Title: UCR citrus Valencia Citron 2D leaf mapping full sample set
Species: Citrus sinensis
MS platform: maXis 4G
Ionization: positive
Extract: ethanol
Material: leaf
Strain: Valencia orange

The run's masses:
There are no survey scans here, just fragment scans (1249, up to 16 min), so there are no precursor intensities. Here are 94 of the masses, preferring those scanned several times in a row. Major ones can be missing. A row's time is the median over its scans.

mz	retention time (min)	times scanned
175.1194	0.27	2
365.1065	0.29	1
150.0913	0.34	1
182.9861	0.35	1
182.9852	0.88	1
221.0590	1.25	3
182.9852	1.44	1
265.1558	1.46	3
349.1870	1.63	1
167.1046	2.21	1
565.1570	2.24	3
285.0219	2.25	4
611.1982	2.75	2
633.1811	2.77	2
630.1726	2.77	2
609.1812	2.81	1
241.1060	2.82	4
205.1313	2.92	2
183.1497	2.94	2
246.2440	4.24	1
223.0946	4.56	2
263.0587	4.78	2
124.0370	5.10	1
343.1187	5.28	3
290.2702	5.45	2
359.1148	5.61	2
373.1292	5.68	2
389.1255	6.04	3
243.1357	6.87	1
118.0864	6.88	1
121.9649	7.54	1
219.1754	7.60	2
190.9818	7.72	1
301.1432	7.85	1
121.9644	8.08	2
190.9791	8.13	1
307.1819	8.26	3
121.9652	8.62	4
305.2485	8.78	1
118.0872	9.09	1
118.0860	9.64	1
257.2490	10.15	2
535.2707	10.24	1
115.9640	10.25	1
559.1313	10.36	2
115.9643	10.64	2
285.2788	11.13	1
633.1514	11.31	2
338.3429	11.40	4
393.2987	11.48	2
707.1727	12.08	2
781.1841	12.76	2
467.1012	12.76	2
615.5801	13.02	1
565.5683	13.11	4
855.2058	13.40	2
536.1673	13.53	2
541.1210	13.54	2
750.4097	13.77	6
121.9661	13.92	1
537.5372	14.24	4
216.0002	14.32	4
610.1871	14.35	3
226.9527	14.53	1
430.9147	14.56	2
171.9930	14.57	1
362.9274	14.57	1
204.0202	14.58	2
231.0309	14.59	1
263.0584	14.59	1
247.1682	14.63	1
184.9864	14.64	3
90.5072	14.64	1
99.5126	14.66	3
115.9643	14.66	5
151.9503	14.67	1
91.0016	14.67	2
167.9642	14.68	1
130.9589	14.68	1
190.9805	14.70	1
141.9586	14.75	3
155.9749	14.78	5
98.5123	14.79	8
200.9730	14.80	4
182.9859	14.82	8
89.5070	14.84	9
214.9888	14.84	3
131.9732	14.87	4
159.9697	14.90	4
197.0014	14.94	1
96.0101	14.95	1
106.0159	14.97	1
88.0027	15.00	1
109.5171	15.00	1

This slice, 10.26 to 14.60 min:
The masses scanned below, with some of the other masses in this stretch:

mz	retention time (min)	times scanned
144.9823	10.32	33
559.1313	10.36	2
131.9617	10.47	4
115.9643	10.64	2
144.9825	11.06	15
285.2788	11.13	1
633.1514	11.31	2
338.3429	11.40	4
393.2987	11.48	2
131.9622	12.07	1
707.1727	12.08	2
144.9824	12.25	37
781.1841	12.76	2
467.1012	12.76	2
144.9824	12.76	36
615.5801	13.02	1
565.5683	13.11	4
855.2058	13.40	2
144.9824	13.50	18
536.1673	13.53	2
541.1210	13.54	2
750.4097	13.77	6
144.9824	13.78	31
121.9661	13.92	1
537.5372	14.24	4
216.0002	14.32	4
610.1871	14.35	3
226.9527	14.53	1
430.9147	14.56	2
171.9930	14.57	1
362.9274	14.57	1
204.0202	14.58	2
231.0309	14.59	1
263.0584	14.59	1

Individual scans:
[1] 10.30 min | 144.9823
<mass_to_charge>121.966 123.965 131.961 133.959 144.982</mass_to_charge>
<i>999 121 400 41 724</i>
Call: Reads as inorganic or metal-containing ion. (p = 0.80)

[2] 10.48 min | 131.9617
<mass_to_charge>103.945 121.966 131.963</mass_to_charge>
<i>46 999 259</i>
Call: Reads as inorganic or metal-containing ion. This scan alone may not settle the call. (p = 0.74)

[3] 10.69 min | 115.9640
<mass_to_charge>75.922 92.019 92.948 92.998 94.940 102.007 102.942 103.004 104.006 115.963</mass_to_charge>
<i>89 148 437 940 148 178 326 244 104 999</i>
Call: Reads as inorganic or metal-containing ion. This scan alone may not settle the call. (p = 0.62)

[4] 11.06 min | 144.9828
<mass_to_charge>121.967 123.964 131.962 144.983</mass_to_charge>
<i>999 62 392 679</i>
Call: Best ion formula, uncertain: C5H2N2NaS+. This scan alone may not settle the call. Much of the strong signal is not assigned to this ion.

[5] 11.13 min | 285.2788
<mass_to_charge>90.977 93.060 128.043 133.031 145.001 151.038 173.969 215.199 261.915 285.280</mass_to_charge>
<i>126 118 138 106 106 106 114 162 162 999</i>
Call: Best ion formula, uncertain: C18H37O2+.

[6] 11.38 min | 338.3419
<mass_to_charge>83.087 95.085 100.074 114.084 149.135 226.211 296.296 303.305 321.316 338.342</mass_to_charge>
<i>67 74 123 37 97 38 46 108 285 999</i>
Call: A weak lead: FA 22:1 amide, C22H43NO, [M+H]+. (p = 0.68).
Peak formulas, by exact mass: 95.085 C7H11+; 100.074 C5H10NO+; 296.296 C19H38NO+ (loss of C3H6); 303.305 C22H39+ (loss of H2O + NH3); 321.316 C22H41O+ (loss of NH3); 338.342 C22H44NO+ (precursor)

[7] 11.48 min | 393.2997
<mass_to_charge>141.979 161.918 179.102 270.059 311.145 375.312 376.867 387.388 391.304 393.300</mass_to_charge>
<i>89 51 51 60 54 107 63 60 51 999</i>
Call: Ion formula C22H42NaO4+; adduct and structure open. Another ion of the same compound would help confirm this.

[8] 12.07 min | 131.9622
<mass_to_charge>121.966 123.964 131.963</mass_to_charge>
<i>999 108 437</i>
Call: Reads as inorganic or metal-containing ion. This scan alone may not settle the call. (p = 0.50)

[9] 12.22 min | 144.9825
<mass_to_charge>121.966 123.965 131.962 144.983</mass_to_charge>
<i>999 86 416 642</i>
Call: Reads as inorganic or metal-containing ion. (p = 0.80)

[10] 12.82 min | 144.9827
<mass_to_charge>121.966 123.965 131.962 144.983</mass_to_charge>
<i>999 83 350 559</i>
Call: Reads as inorganic or metal-containing ion. This scan alone may not settle the call. (p = 0.78)

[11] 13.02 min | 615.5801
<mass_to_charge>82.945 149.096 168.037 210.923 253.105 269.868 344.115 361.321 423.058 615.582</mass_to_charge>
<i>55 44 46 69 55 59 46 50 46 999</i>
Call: Best ion formula, uncertain: C38H76N2NaO2+. Another ion of the same compound would help confirm this.

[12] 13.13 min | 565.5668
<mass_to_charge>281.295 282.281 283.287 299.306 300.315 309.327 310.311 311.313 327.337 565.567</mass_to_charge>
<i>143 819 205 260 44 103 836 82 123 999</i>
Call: Likely N-[2-(hexadecanoylamino)ethyl]octadecanamide, CCCCCCCCCCCCCCCCCC(=O)NCCNC(=O)CCCCCCCCCCCCCCC or a close isomer (C36H72N2O2, [M+H]+). (p = 0.73). Likely class: Fatty Acyls.
Peak formulas, by exact mass: 281.295 C18H37N2+; 299.306 C18H39N2O+; 309.327 C20H41N2+; 310.311 C20H40NO+; 327.337 C20H43N2O+; 565.567 C36H73N2O2+ (precursor)

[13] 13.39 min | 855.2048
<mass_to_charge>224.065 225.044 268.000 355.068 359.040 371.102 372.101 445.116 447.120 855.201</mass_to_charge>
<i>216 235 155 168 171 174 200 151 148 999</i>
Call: Best ion formula, uncertain: C42H40NaO18+. This scan alone may not settle the call. (p = 0.74).
Peak formulas, by exact mass: 371.102 C25H16NaO2+; 855.201 C42H40NaO18+ (precursor)

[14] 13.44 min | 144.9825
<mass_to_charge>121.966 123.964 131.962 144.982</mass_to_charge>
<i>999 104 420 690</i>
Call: Reads as inorganic or metal-containing ion. (p = 0.80)

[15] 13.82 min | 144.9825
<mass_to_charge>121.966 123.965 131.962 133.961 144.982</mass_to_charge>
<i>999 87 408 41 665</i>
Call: Reads as inorganic or metal-containing ion. (p = 0.80)

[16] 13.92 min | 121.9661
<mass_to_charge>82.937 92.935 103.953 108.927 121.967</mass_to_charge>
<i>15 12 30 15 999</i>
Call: Reads as inorganic or metal-containing ion. (p = 0.80)

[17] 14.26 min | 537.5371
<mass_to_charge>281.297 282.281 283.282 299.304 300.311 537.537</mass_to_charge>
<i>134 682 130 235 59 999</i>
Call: Ion formula C34H69N2O2+; adduct and structure open. This scan alone may not settle the call.

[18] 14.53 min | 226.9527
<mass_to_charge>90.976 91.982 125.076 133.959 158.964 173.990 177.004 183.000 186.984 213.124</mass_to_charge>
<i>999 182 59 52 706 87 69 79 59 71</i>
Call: Reads as salt cluster ion. This scan alone may not settle the call. (p = 0.95)

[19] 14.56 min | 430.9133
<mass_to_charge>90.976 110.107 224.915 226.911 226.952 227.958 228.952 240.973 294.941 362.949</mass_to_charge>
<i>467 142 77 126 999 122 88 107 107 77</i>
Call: Reads as salt cluster ion. (p = 0.80)

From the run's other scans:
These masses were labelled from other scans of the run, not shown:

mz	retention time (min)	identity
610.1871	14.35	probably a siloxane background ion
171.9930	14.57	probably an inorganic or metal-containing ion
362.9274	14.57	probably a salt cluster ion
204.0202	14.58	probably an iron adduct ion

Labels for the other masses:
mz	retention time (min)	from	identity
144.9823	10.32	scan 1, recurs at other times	probably an inorganic or metal-containing ion (perhaps background, or a peak's tail)
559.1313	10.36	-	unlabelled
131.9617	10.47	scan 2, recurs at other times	probably an inorganic or metal-containing ion (perhaps background, or a peak's tail)
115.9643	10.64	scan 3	probably an inorganic or metal-containing ion
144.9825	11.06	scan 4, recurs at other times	tentatively C5H2N2NaS+ (the spectrum may be mixed) (perhaps background, or a peak's tail)
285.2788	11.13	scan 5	tentatively C18H37O2+
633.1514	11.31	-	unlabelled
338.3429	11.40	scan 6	tentatively FA 22:1 amide, C22H43NO [M+H]+, usually a lab contaminant
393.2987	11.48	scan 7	probably C22H42NaO4+
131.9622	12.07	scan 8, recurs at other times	probably an inorganic or metal-containing ion (perhaps background, or a peak's tail)
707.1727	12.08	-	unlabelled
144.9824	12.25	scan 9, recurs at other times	probably an inorganic or metal-containing ion (perhaps background, or a peak's tail)
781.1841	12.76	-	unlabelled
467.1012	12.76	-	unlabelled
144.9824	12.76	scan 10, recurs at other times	probably an inorganic or metal-containing ion (perhaps background, or a peak's tail)
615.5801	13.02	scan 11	tentatively C38H76N2NaO2+
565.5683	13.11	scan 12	likely N-[2-(hexadecanoylamino)ethyl]octadecanamide or an isomer, C36H72N2O2 [M+H]+, usually a lab contaminant
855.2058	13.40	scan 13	tentatively C42H40NaO18+
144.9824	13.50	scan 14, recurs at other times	probably an inorganic or metal-containing ion (perhaps background, or a peak's tail)
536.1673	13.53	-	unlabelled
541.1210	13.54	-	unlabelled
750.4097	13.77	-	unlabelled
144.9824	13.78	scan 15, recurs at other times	probably an inorganic or metal-containing ion (perhaps background, or a peak's tail)
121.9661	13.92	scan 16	probably an inorganic or metal-containing ion
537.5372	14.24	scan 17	probably C34H69N2O2+
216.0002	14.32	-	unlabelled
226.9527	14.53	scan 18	probably a salt cluster ion
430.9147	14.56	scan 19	probably a salt cluster ion
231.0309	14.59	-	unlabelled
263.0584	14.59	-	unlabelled